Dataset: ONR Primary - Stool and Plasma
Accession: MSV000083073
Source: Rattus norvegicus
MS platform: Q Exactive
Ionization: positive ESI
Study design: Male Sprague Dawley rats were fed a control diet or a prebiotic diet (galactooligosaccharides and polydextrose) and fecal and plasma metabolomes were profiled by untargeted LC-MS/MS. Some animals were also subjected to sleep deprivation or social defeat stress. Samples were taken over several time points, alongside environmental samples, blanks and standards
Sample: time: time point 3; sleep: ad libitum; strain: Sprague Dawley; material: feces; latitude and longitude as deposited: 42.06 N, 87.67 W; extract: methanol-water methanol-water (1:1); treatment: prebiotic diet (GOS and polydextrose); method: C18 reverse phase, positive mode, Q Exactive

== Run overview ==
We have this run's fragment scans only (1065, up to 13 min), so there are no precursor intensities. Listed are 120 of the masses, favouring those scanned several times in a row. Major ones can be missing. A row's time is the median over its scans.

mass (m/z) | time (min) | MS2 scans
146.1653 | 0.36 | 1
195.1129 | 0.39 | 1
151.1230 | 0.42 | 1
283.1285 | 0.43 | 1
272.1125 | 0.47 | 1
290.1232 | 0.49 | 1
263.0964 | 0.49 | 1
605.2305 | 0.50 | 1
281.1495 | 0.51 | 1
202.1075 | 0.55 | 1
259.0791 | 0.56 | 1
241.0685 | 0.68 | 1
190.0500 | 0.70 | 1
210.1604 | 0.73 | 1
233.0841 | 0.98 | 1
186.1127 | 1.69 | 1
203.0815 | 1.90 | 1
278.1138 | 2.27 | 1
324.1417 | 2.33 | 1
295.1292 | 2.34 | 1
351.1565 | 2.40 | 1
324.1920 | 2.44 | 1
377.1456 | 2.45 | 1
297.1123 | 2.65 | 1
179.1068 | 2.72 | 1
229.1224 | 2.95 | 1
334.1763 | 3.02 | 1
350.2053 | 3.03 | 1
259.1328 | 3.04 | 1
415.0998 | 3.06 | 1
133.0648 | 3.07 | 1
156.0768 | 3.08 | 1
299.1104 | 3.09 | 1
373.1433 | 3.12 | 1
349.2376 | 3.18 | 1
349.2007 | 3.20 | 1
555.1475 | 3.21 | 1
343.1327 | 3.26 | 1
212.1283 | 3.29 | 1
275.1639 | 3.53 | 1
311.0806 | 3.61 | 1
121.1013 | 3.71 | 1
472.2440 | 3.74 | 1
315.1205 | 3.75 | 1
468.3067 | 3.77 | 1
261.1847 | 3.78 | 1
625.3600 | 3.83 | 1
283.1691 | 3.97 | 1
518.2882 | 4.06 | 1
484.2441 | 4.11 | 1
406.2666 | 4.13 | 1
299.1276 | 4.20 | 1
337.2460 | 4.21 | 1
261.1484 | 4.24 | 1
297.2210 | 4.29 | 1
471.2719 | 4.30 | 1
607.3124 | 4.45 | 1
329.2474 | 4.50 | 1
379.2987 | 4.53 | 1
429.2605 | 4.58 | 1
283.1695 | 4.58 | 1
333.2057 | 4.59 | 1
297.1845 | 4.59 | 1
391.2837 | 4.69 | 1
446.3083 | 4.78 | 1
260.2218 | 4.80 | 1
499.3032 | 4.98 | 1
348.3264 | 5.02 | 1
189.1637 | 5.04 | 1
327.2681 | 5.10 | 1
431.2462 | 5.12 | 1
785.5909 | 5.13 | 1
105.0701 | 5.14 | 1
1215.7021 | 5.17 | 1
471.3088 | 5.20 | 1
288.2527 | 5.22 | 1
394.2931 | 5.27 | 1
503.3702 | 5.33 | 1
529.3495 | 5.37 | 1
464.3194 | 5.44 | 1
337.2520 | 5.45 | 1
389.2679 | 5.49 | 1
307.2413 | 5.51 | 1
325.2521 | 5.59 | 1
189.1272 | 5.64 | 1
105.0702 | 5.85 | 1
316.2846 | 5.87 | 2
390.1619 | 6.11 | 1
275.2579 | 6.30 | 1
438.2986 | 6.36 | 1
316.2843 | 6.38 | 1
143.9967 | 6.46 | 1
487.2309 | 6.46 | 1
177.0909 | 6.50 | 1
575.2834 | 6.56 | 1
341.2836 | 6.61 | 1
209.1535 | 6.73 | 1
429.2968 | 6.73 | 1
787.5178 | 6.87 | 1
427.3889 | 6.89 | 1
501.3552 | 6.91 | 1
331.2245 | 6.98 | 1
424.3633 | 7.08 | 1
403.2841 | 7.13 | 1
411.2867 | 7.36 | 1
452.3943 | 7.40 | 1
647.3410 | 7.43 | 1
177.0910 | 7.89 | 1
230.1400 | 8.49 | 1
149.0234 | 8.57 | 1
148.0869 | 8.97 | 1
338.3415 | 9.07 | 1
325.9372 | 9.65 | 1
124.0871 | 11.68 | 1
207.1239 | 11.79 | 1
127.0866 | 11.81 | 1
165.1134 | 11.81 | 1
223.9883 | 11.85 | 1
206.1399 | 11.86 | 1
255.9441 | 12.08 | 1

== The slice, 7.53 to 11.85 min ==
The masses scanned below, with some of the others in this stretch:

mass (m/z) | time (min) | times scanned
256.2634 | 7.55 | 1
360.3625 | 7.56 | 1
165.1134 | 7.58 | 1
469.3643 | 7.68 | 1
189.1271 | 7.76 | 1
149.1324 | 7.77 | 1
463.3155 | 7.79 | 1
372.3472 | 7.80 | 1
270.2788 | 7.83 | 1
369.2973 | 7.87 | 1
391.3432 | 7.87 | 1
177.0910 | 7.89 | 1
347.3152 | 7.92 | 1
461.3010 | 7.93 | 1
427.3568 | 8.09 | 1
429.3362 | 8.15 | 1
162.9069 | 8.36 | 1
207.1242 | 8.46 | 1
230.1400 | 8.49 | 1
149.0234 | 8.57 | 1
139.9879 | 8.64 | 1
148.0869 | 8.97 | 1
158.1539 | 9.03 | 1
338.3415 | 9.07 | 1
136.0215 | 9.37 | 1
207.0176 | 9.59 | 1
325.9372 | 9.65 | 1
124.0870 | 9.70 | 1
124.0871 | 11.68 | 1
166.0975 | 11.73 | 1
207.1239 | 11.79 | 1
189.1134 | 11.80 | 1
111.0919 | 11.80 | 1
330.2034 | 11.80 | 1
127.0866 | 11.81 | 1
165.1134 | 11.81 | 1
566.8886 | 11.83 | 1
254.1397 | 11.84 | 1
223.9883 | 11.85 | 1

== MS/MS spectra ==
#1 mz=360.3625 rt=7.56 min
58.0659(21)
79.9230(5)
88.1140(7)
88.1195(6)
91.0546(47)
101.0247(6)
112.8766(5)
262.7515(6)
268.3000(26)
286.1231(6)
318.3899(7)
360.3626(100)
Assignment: Ion C25H46N+, likely [M]+ of C25H46N; structure open. A better scan would help confirm this. (p = 0.85).
Peak formulas, by exact mass:
- 360.3626 precursor
- 268.3000 C18H38N+ (C7H8 lost)
- 91.0546 C7H7+
- 58.0659 C3H8N+
Ranked candidates for C25H46N [M]+:
- (4-ethylphenyl)methyl-dimethyl-tetradecylazanium, CCCCCCCCCCCCCC[N+](C)(C)Cc1ccc(CC)cc1, p=0.40
- Cetalkonium, CCCCCCCCCCCCCCCC[N+](C)(C)Cc1ccccc1, p=0.11
- none of these, p=0.49

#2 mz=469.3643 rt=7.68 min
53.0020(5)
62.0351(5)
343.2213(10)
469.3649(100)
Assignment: Best ion formula, uncertain: C29H50NaO3+. Another ion of the same compound would help confirm this.

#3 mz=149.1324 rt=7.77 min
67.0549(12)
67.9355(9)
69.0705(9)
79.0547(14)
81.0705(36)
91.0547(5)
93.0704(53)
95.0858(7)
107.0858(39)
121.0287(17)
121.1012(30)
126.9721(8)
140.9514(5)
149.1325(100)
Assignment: Composition C11H17+; not identified further. (p = 1.00).
Peak formulas, by exact mass:
- 149.1325 precursor
- 121.1012 C9H13+ (C2H4 lost)
- 107.0858 C8H11+ (C3H6 lost)
- 95.0858 C7H11+ (C4H6 lost)
- 93.0704 C7H9+ (C4H8 lost)
- 91.0547 C7H7+ (C4H10 lost)
- 81.0705 C6H9+ (C5H8 lost)
- 79.0547 C6H7+ (C5H10 lost)
- 69.0705 C5H9+ (C6H8 lost)
- 67.0549 C5H7+ (C6H10 lost)

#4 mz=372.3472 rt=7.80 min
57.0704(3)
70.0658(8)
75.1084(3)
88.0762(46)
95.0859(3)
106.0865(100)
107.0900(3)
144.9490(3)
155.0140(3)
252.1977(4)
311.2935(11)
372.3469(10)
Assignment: Likely N,N-bis(2-hydroxyethyl)octadecanamide, CCCCCCCCCCCCCCCCCC(=O)N(CCO)CCO or a close isomer (C22H45NO3, [M+H]+). (p = 0.77). Likely class: Fatty Acyls.
Peak formulas, by exact mass:
- 372.3469 precursor
- 106.0865 C4H12NO2+
- 88.0762 C4H10NO+
- 70.0658 C4H8N+

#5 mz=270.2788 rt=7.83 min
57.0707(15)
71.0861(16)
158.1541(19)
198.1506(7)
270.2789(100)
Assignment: Ion C17H36NO+, likely [M+H]+ of C17H35NO; structure open. (p = 0.97).
Peak formulas, by exact mass:
- 270.2789 precursor
- 158.1541 C9H20NO+
- 71.0861 C5H11+
- 57.0707 C4H9+
Ranked candidates for C17H35NO [M+H]+:
- N,N-bis(2-ethylhexyl)formamide, CCCCC(CC)CN(C=O)CC(CC)CCCC, p=0.28
- N,N-dioctylformamide, CCCCCCCCN(C=O)CCCCCCCC, p=0.06
- N-octylnonanamide, CCCCCCCCNC(=O)CCCCCCCC, p=0.04
- none of these, p=0.62

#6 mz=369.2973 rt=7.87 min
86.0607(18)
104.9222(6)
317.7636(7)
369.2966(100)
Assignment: Composition C20H42NaO4+; not identified further. Another ion of the same compound would help confirm this.

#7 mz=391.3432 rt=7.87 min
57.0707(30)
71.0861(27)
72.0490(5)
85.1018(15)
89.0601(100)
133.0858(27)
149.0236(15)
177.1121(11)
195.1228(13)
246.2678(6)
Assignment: [M+H]+ of C22H46O5; a weak lead is 2-[2-[2-(2-tetradecoxyethoxy)ethoxy]ethoxy]ethanol, CCCCCCCCCCCCCCOCCOCCOCCOCCO or something close to it. (p = 0.52).
Peak formulas, by exact mass:
- 195.1228 C8H19O5+
- 85.1018 C6H13+
- 71.0861 C5H11+
- 57.0707 C4H9+
Ranked candidates for C22H46O5 [M+H]+:
- 2-[2-[2-(2-tetradecoxyethoxy)ethoxy]ethoxy]ethanol, CCCCCCCCCCCCCCOCCOCCOCCOCCO, p=0.38
- none of these, p=0.62

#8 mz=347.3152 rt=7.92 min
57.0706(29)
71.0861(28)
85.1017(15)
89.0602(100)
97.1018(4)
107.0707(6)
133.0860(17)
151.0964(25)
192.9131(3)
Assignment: [M+H]+ of C20H42O4; a weak lead is 2-[2-(2-tetradecoxyethoxy)ethoxy]ethanol, CCCCCCCCCCCCCCOCCOCCOCCO or something close to it. (p = 0.53). Likely class: Organooxygen compounds.
Peak formulas, by exact mass:
- 151.0964 C6H15O4+
- 107.0707 C4H11O3+
- 85.1017 C6H13+
- 71.0861 C5H11+
- 57.0706 C4H9+
Ranked candidates for C20H42O4 [M+H]+:
- 2-[2-(2-tetradecoxyethoxy)ethoxy]ethanol, CCCCCCCCCCCCCCOCCOCCOCCO, p=0.41
- none of these, p=0.59

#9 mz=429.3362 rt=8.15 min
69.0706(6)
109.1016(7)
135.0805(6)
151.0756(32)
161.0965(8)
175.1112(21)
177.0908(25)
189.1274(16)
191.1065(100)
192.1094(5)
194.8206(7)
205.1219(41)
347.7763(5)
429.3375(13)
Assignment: Composition C28H45O3+; not identified further. (p = 1.00).
Peak formulas, by exact mass:
- 429.3375 precursor
- 205.1219 C13H17O2+
- 191.1065 C12H15O2+
- 189.1274 C13H17O+
- 177.0908 C11H13O2+
- 175.1112 C12H15O+
- 161.0965 C11H13O+
- 151.0756 C9H11O2+
- 135.0805 C9H11O+
- 109.1016 C8H13+
- 69.0706 C5H9+

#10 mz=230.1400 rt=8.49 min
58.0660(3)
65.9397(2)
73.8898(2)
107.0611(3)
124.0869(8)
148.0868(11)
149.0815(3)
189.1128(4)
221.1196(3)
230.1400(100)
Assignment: Composition C12H16N5+; not identified further. (p = 1.00). Likely class: Diazines.
Peak formulas, by exact mass:
- 230.1400 precursor
- 189.1128 C10H13N4+ (C2H3N lost)
- 149.0815 C7H9N4+ (C5H7N lost)
- 148.0868 C8H10N3+ (C4H6N2 lost)
- 124.0869 C6H10N3+
- 107.0611 C6H7N2+
- 58.0660 C3H8N+

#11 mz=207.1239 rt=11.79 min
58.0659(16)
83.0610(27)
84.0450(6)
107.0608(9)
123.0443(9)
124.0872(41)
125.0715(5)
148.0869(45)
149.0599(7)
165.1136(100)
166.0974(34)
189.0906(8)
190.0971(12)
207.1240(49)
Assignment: Composition C10H15N4O+; not identified further. (p = 1.00).
Peak formulas, by exact mass:
- 207.1240 precursor
- 190.0971 C10H12N3O+ (NH3 lost)
- 166.0974 C8H12N3O+ (C2H3N lost)
- 165.1136 C8H13N4+ (C2H2O lost)
- 148.0869 C8H10N3+ (C2H5NO lost)
- 125.0715 C6H9N2O+ (C4H6N2 lost)
- 124.0872 C6H10N3+ (C4H5NO lost)
- 107.0608 C6H7N2+
- 84.0450 C4H6NO+
- 83.0610 C4H7N2+
- 58.0659 C3H8N+

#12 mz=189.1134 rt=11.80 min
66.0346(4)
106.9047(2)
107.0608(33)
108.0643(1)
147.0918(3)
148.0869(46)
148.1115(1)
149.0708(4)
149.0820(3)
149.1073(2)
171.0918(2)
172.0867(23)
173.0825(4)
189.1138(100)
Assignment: Composition C10H13N4+; not identified further. (p = 1.00).
Peak formulas, by exact mass:
- 189.1138 precursor
- 173.0825 C9H9N4+ (CH4 lost)
- 172.0867 C10H10N3+ (NH3 lost)
- 149.1073 C9H13N2+ (CN2 lost)
- 149.0820 C7H9N4+ (C3H4 lost)
- 148.0869 C8H10N3+ (C2H3N lost)
- 147.0918 C9H11N2+ (CH2N2 lost)
- 107.0608 C6H7N2+ (C4H6N2 lost)
- 66.0346 C4H4N+

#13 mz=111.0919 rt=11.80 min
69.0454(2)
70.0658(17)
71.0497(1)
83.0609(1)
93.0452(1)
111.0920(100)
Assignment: Composition C6H11N2+; not identified further. (p = 1.00).
Peak formulas, by exact mass:
- 111.0920 precursor
- 83.0609 C4H7N2+ (C2H4 lost)
- 70.0658 C4H8N+ (C2H3N lost)
- 69.0454 C3H5N2+ (C3H6 lost)

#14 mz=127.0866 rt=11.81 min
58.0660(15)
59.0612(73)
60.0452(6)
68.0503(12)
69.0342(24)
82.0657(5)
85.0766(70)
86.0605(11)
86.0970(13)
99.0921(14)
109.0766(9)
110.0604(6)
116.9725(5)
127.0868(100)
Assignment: Ion C6H11N2O+, likely [M+H]+ of C6H10N2O; structure open. (p = 0.91).
Peak formulas, by exact mass:
- 127.0868 precursor
- 110.0604 C6H8NO+ (NH3 lost)
- 109.0766 C6H9N2+ (H2O lost)
- 99.0921 C5H11N2+ (CO lost)
- 86.0605 C4H8NO+ (C2H3N lost)
- 85.0766 C4H9N2+ (C2H2O lost)
- 82.0657 C5H8N+ (CH3NO lost)
- 69.0342 C4H5O+ (C2H6N2 lost)
- 68.0503 C4H6N+ (C2H5NO lost)
- 60.0452 C2H6NO+ (C4H5N lost)
- 59.0612 C2H7N2+ (C4H4O lost)
- 58.0660 C3H8N+ (C3H3NO lost)
Ranked candidates for C6H10N2O [M+H]+:
- 2,4-dimethyl-4,5-dihydro-1H-pyrimidin-6-one, CC1=NC(C)CC(=O)N1, p=0.45
- 2-methyl-1,4,5,6-tetrahydro-1,3-diazepin-7-one, CC1=NCCCC(=O)N1, p=0.06
- none of these, p=0.49

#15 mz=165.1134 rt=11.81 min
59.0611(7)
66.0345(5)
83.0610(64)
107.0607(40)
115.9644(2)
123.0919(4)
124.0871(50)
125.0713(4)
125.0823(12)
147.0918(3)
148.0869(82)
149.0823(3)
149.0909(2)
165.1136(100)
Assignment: Composition C8H13N4+; not identified further. (p = 1.00).
Peak formulas, by exact mass:
- 165.1136 precursor
- 148.0869 C8H10N3+ (NH3 lost)
- 125.0823 C5H9N4+ (C3H4 lost)
- 124.0871 C6H10N3+ (C2H3N lost)
- 123.0919 C7H11N2+ (CH2N2 lost)
- 107.0607 C6H7N2+ (C2H6N2 lost)
- 83.0610 C4H7N2+ (C4H6N2 lost)
- 66.0345 C4H4N+ (C4H9N3 lost)
- 59.0611 C2H7N2+

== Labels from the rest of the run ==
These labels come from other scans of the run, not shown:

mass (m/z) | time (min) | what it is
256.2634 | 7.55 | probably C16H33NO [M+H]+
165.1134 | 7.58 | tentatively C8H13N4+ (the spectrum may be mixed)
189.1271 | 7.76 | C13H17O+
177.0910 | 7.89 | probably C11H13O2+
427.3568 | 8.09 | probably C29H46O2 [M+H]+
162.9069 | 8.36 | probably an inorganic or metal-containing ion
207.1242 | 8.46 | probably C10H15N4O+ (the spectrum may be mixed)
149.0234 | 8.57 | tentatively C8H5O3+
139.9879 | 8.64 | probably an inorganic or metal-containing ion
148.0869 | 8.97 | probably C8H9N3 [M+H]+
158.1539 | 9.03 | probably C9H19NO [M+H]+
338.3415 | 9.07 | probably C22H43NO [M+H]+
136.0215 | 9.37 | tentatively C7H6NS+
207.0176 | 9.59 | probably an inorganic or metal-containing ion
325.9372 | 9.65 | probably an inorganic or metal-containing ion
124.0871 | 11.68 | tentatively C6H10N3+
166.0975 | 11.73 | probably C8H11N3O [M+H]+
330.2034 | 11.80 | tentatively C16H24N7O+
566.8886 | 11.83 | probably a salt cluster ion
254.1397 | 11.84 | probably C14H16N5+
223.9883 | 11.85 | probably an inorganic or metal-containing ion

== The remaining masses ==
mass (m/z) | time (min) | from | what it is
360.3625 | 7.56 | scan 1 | probably C25H46N [M]+
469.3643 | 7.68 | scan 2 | tentatively C29H50NaO3+
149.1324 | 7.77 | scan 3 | C11H17+
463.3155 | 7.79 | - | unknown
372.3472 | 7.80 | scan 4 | likely N,N-bis(2-hydroxyethyl)octadecanamide or an isomer, C22H45NO3 [M+H]+, usually a lab contaminant
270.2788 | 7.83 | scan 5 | probably C17H35NO [M+H]+
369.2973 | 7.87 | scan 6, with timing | probably [M+Na]+ of the molecule that gives 347.3152 (tentatively 2-[2-(2-tetradecoxyethoxy)ethoxy]ethanol or an isomer), usually a lab contaminant
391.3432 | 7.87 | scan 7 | tentatively 2-[2-[2-(2-tetradecoxyethoxy)ethoxy]ethoxy]ethanol or an isomer, C22H46O5 [M+H]+, usually a lab contaminant
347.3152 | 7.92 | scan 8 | tentatively 2-[2-(2-tetradecoxyethoxy)ethoxy]ethanol or an isomer, C20H42O4 [M+H]+, usually a lab contaminant
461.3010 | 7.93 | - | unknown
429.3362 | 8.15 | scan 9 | C28H45O3+
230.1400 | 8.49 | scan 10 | C12H16N5+
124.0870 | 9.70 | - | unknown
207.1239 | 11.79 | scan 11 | C10H15N4O+
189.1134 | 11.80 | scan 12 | C10H13N4+
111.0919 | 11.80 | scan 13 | C6H11N2+
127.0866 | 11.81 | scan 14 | probably C6H10N2O [M+H]+
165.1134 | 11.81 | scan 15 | C8H13N4+

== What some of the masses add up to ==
- At 7.92 min, 2 masses probably come from one molecule, tentatively 2-[2-(2-tetradecoxyethoxy)ethoxy]ethanol or an isomer (C20H42O4), usually a lab contaminant: 347.3152 [M+H]+ and 369.2973 [M+Na]+.